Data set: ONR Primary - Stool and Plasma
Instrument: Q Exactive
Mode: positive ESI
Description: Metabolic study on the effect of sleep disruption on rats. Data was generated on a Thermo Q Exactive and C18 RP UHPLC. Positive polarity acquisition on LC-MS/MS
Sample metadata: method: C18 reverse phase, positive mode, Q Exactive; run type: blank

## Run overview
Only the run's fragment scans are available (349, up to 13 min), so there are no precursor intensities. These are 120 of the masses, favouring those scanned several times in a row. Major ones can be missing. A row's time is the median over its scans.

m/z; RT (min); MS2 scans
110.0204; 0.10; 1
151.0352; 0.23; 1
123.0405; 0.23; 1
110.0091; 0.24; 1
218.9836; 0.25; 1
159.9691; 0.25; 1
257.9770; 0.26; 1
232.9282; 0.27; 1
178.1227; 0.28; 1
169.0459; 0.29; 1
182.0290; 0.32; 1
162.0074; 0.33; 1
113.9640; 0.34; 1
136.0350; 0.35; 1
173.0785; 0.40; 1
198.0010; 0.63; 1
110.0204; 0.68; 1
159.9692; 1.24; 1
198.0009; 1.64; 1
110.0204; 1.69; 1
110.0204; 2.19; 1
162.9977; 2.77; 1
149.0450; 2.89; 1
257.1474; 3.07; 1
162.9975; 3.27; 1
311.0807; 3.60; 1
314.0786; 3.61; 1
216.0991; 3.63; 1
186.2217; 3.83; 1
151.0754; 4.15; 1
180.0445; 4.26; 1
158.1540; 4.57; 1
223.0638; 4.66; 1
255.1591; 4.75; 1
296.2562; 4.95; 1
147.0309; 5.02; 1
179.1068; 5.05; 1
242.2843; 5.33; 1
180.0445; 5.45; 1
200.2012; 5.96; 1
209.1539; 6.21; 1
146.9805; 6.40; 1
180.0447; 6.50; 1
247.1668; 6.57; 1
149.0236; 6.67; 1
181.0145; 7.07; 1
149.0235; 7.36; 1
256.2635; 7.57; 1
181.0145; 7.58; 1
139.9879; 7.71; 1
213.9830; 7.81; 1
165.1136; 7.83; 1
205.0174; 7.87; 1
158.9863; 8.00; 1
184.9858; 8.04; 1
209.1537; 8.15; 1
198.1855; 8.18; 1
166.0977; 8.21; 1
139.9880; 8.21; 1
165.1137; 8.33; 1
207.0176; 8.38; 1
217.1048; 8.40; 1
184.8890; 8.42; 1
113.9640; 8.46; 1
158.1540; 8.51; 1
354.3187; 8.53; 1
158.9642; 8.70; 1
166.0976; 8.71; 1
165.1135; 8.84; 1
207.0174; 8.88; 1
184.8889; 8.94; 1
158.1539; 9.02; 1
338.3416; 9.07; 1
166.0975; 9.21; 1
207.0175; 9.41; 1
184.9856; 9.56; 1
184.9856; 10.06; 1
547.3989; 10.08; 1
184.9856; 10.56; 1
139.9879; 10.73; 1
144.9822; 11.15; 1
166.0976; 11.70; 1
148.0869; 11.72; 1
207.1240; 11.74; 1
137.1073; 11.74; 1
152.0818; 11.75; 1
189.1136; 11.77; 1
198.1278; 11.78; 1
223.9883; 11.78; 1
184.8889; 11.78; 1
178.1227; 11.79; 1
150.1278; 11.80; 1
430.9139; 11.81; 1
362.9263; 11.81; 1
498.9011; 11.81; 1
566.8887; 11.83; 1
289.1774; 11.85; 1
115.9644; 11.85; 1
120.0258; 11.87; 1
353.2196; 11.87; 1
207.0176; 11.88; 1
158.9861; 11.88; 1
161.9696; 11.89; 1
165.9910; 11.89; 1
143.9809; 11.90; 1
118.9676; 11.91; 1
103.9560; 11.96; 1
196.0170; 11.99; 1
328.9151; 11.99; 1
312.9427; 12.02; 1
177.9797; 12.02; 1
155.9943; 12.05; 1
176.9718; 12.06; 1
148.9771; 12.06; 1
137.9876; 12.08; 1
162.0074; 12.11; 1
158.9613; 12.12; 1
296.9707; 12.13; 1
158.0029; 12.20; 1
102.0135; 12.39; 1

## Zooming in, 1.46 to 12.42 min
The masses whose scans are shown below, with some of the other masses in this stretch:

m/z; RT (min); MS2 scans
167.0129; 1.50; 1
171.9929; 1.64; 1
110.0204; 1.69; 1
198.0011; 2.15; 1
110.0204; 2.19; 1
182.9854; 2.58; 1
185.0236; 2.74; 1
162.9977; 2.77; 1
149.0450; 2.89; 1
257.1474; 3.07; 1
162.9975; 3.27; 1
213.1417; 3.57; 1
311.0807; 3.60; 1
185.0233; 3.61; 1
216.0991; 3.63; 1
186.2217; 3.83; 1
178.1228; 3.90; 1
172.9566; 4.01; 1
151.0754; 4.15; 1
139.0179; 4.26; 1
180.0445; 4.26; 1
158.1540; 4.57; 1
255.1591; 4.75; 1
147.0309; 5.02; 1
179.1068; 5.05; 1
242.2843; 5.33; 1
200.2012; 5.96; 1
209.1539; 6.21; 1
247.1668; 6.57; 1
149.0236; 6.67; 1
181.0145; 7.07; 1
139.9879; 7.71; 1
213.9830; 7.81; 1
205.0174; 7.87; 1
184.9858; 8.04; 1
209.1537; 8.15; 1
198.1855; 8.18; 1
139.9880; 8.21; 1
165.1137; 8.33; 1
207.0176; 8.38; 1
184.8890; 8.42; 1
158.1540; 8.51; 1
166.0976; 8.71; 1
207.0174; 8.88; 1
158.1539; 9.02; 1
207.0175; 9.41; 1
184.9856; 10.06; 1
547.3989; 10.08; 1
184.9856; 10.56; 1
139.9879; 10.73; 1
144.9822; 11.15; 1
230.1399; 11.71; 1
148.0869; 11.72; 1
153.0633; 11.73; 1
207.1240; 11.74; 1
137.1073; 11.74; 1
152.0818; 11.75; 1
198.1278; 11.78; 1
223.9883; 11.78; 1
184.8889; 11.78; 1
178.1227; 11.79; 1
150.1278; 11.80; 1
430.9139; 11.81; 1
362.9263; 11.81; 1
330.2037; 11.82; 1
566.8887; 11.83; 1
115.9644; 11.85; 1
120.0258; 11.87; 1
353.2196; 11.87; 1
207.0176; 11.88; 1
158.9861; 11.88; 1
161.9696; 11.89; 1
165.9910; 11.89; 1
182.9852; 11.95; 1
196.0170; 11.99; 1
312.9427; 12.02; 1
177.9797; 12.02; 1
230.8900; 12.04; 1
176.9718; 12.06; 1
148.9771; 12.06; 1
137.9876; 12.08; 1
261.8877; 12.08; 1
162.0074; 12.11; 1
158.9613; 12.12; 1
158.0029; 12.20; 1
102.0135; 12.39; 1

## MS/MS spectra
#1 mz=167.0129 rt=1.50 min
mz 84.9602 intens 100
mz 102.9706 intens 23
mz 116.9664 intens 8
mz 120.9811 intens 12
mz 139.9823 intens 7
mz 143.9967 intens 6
Likely inorganic or metal-containing ion. Confidence 0.80.

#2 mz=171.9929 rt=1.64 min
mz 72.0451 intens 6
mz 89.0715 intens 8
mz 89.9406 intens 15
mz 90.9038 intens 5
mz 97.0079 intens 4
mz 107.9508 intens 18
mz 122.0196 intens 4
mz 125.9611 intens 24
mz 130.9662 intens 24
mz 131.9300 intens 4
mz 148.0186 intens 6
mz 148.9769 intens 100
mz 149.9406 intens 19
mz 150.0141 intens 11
Likely inorganic or metal-containing ion. Confidence 0.80.

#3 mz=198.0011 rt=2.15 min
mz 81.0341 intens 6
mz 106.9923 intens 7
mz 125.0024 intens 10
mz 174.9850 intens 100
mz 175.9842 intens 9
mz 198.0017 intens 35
Likely inorganic or metal-containing ion. Confidence 0.65.

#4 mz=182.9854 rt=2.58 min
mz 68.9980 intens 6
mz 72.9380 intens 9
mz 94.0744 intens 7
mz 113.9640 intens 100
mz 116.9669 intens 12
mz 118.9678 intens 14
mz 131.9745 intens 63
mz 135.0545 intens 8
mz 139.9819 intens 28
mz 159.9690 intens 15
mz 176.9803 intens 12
Likely inorganic or metal-containing ion. Confidence 0.65.

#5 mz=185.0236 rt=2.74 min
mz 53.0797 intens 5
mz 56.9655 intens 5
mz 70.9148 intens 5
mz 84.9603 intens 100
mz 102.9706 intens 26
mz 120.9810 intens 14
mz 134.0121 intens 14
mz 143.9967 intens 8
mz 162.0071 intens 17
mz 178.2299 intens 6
Likely calcium adduct ion: CaC5H9N2O3+. Confidence 0.93.

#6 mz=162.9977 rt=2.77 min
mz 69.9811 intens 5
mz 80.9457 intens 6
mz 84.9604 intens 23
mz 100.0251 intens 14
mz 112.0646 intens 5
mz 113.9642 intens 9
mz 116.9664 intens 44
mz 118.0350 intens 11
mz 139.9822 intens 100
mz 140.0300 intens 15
Likely inorganic or metal-containing ion. Confidence 0.80.

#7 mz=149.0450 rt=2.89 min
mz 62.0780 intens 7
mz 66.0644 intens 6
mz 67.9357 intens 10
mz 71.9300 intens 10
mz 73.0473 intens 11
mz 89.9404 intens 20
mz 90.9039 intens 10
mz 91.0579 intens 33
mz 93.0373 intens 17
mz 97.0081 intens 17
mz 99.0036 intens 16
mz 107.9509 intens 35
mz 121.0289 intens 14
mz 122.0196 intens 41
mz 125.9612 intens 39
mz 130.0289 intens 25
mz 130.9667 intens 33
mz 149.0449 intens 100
Best ion formula, uncertain: C6H5N4O+. This ion alone may not settle the call.

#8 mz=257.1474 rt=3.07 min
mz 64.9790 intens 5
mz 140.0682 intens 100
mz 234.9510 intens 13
The ion is C10H22N2NaO4+. This scan alone may not settle the call. Confidence 0.94.
Annotated peaks: m/z 140.0682 C5H11NNaO2+ (loss of C5H11NO2)

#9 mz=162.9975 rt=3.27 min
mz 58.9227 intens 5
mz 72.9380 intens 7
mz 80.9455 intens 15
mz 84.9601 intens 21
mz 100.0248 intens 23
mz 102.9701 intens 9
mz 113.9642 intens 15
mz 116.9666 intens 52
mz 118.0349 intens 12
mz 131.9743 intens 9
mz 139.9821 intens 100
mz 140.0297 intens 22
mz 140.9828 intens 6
Likely inorganic or metal-containing ion. Confidence 0.80.

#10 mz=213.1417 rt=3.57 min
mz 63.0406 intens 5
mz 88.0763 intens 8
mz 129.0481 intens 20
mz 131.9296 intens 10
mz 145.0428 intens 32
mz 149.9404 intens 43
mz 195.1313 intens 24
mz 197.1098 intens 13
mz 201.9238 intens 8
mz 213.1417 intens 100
Losses from the precursor: H2O to 195.1313. No formula scored well. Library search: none.

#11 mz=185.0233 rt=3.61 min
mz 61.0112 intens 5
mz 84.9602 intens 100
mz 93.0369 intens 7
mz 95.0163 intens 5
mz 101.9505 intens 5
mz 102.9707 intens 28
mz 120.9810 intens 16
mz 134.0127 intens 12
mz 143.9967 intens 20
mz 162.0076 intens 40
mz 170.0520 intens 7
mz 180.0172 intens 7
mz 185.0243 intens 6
Likely calcium adduct ion: CaC5H9N2O3+. Confidence 0.93.

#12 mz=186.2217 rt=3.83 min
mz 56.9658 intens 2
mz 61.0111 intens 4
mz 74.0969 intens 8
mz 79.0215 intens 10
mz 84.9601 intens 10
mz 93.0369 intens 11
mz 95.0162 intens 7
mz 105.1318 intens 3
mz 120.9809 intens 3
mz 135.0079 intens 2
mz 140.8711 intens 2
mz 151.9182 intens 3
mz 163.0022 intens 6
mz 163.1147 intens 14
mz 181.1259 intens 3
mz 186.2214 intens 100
Best ion formula, uncertain: C12H28N+. This scan alone may not settle the call.

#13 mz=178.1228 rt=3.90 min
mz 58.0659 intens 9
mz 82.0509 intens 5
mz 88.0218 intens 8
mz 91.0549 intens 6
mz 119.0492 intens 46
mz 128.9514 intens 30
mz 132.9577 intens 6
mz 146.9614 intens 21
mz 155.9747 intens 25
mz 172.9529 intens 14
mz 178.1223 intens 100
The ion is C11H16NO+.

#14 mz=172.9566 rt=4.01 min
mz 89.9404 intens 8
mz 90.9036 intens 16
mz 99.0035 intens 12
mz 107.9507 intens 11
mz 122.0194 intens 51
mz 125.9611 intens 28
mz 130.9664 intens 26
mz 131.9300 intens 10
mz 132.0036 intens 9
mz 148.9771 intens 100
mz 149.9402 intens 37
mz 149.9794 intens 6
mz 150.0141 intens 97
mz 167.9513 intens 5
Likely inorganic or metal-containing ion. Confidence 0.80.

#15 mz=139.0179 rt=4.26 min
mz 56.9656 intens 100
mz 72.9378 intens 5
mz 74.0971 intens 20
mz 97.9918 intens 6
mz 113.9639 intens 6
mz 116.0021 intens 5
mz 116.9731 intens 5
Likely inorganic or metal-containing ion. Confidence 0.80.

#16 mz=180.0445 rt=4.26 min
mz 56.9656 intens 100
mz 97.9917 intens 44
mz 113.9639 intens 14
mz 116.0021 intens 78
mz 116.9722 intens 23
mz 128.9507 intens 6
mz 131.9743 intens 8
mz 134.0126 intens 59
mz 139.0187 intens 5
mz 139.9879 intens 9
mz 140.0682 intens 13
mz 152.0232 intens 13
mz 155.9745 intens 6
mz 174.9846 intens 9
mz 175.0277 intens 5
Likely calcium adduct ion: CaC6H10N3O+. Confidence 0.94.

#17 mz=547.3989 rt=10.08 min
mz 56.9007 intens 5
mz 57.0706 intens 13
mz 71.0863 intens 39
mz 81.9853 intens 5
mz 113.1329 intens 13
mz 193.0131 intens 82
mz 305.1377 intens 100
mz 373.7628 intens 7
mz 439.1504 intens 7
Ion C33H55O6+, likely [M+H]+ of C33H54O6; structure open. Confidence 0.99. Class: Benzene and substituted derivatives.
Annotated peaks: m/z 305.1377 C17H21O5+ | m/z 193.0131 C9H5O5+ | m/z 113.1329 C8H17+ | m/z 71.0863 C5H11+ | m/z 57.0706 C4H9+

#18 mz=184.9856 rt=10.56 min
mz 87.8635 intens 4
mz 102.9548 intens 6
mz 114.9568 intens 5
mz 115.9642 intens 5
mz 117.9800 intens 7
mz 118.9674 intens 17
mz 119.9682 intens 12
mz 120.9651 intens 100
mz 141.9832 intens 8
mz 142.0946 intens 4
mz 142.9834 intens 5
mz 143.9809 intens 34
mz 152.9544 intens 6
Likely inorganic or metal-containing ion. Confidence 0.80.

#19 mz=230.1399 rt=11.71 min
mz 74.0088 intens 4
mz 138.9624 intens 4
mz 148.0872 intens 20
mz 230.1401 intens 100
Ion C12H16N5+, likely [M+H]+ of C12H15N5; structure open. Confidence 0.85.
Annotated peaks: m/z 230.1401 C12H16N5+ precursor | m/z 148.0872 C8H10N3+ (loss of C4H6N2)

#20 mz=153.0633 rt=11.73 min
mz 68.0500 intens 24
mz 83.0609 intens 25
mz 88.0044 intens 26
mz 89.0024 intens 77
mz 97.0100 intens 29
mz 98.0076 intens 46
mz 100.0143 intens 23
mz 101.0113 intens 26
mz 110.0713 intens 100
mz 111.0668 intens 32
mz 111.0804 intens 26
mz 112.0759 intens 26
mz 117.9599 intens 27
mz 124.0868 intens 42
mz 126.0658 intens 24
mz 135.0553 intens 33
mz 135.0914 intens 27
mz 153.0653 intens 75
No formula scored well. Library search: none.

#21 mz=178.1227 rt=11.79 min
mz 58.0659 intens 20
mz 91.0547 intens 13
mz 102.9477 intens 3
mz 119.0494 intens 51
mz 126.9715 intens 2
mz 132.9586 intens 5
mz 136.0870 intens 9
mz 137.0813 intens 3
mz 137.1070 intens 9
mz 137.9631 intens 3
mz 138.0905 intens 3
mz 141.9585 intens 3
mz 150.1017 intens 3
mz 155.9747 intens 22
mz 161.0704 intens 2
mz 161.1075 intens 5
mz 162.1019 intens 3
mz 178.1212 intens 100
Losses from the precursor: C3H9N to 119.0494. No formula scored well. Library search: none.

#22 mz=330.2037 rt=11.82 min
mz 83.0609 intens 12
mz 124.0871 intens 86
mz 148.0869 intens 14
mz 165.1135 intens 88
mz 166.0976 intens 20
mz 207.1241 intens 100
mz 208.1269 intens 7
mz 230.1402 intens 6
Best ion formula, uncertain: C16H24N7O+. This ion alone may not settle the call. Confidence 0.54.
Annotated peaks: m/z 230.1402 C12H16N5+ (loss of C4H8N2O) | m/z 207.1241 C10H15N4O+ (loss of C6H9N3) | m/z 166.0976 C8H12N3O+ (loss of C8H12N4) | m/z 165.1135 C8H13N4+ (loss of C8H11N3O) | m/z 148.0869 C8H10N3+ (loss of C8H14N4O) | m/z 124.0871 C6H10N3+ | m/z 83.0609 C4H7N2+

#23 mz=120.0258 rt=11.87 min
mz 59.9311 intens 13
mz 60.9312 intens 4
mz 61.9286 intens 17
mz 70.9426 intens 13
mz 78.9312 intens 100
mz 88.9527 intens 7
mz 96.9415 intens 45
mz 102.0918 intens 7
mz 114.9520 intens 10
Likely inorganic or metal-containing ion. Confidence 0.80.

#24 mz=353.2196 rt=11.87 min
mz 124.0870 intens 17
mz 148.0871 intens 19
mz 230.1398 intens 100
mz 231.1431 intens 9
Best ion formula, uncertain: C18H25N8+. This ion alone may not settle the call. Confidence 0.70.
Annotated peaks: m/z 230.1398 C12H16N5+ (loss of C6H9N3) | m/z 148.0871 C8H10N3+ | m/z 124.0870 C6H10N3+

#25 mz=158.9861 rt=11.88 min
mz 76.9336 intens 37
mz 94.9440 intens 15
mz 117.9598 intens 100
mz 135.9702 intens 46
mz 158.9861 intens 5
Likely inorganic or metal-containing ion. Confidence 0.80.

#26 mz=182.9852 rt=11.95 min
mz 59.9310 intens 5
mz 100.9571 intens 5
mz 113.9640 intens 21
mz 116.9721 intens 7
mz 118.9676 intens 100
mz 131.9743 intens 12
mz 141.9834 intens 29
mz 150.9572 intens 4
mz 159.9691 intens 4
Likely inorganic or metal-containing ion. Confidence 0.80.

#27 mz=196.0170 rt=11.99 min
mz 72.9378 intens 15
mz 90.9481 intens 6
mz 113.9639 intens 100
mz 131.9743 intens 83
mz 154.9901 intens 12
Likely inorganic or metal-containing ion. Confidence 0.80.

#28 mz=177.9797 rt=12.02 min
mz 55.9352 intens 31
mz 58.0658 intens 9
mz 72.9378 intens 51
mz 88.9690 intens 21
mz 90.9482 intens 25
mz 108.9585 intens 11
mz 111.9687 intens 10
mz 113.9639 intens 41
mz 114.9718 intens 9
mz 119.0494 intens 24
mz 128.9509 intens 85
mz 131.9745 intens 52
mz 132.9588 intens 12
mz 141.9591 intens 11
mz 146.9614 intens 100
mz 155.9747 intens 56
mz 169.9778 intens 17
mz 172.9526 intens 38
Likely inorganic or metal-containing ion. Confidence 0.80.

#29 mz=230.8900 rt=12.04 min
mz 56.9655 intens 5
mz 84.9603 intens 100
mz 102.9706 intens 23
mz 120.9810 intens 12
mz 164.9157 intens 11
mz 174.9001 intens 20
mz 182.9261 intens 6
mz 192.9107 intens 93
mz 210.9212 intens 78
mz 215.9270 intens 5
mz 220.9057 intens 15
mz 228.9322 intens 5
Likely inorganic or metal-containing ion. Confidence 0.80.

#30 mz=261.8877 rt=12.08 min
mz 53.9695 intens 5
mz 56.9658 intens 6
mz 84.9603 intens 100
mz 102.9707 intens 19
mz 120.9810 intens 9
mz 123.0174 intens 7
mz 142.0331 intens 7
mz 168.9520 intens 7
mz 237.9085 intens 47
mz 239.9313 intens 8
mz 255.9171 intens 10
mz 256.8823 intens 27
Likely inorganic or metal-containing ion. Confidence 0.80.

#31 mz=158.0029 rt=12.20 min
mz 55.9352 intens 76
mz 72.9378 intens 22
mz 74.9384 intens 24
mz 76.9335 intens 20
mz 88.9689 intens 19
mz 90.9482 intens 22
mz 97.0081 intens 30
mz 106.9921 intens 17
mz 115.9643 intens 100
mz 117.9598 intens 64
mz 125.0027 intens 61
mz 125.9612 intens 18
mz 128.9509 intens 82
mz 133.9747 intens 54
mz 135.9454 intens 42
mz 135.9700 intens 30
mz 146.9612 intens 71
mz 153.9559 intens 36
Likely inorganic or metal-containing ion. Confidence 0.80.

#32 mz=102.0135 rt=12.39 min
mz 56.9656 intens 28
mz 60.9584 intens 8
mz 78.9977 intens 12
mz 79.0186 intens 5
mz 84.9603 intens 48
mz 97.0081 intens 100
Likely inorganic or metal-containing ion. Confidence 0.80.

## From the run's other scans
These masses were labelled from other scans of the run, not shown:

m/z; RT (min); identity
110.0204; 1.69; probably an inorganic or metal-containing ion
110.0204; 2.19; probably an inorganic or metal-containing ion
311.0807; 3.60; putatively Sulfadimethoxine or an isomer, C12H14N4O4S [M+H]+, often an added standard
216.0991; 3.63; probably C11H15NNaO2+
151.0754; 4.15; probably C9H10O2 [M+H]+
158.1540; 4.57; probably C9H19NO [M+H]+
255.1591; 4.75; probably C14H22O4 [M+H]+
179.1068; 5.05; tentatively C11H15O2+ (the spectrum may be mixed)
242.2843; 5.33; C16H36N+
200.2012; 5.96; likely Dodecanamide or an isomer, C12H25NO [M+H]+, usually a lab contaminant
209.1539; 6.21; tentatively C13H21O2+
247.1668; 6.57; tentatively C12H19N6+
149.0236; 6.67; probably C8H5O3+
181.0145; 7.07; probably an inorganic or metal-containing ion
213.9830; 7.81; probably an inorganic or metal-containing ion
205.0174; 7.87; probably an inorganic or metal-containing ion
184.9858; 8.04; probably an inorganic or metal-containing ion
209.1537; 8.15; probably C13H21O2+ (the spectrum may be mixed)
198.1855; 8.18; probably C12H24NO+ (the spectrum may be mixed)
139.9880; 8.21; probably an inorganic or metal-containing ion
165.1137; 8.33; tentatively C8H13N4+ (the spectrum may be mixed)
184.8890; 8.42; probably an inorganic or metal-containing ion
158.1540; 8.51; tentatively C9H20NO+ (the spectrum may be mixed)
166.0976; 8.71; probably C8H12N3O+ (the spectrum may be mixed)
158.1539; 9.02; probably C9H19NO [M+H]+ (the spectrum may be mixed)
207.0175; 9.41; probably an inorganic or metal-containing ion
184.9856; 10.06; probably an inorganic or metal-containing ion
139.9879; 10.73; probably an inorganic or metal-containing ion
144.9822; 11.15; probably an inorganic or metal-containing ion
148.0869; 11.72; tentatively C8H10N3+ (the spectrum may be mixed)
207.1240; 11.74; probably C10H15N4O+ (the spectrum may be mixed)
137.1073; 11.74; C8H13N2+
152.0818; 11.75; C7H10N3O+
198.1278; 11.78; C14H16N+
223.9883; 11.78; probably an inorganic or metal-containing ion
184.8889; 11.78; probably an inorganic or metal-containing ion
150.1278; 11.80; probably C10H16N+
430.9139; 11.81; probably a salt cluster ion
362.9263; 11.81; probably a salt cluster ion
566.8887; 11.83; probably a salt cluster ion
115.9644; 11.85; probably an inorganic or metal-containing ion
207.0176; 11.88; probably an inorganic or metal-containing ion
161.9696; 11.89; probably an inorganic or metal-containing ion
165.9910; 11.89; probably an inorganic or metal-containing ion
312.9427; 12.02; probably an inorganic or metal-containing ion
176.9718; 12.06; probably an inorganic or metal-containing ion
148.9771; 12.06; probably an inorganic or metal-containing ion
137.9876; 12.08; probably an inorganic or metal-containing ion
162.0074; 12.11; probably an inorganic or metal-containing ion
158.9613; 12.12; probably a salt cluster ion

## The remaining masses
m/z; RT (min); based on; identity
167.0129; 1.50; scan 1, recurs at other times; probably an inorganic or metal-containing ion (perhaps background, or a peak's tail)
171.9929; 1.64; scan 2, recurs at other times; probably an inorganic or metal-containing ion (perhaps background, or a peak's tail)
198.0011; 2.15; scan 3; probably an inorganic or metal-containing ion
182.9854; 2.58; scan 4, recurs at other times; probably an inorganic or metal-containing ion (perhaps background, or a peak's tail)
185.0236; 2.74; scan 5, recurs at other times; probably a calcium adduct ion (perhaps background, or a peak's tail)
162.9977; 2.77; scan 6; probably an inorganic or metal-containing ion
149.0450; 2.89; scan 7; tentatively C6H5N4O+
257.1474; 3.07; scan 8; probably C10H22N2NaO4+
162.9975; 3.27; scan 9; probably an inorganic or metal-containing ion
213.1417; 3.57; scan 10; not assigned
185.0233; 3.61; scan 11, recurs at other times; probably a calcium adduct ion (perhaps background, or a peak's tail)
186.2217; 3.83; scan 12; tentatively C12H28N+
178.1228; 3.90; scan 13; probably C11H16NO+
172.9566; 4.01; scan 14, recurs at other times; probably an inorganic or metal-containing ion (perhaps background, or a peak's tail)
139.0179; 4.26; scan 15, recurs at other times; probably an inorganic or metal-containing ion (perhaps background, or a peak's tail)
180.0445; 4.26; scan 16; probably a calcium adduct ion
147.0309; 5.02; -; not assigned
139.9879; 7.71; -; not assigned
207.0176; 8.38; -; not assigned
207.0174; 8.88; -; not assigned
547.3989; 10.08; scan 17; probably C33H54O6 [M+H]+
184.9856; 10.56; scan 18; probably an inorganic or metal-containing ion
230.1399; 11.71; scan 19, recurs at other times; probably C12H15N5 [M+H]+ (perhaps background, or a peak's tail)
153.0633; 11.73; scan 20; not assigned
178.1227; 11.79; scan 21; not assigned
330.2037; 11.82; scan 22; tentatively C16H24N7O+
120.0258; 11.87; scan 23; probably an inorganic or metal-containing ion
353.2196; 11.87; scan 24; tentatively C18H25N8+
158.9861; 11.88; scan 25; probably an inorganic or metal-containing ion
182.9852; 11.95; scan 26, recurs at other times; probably an inorganic or metal-containing ion (perhaps background, or a peak's tail)
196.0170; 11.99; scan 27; probably an inorganic or metal-containing ion
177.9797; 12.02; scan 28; probably an inorganic or metal-containing ion
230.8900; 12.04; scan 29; probably an inorganic or metal-containing ion
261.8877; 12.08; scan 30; probably an inorganic or metal-containing ion
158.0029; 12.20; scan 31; probably an inorganic or metal-containing ion
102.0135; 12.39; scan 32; probably an inorganic or metal-containing ion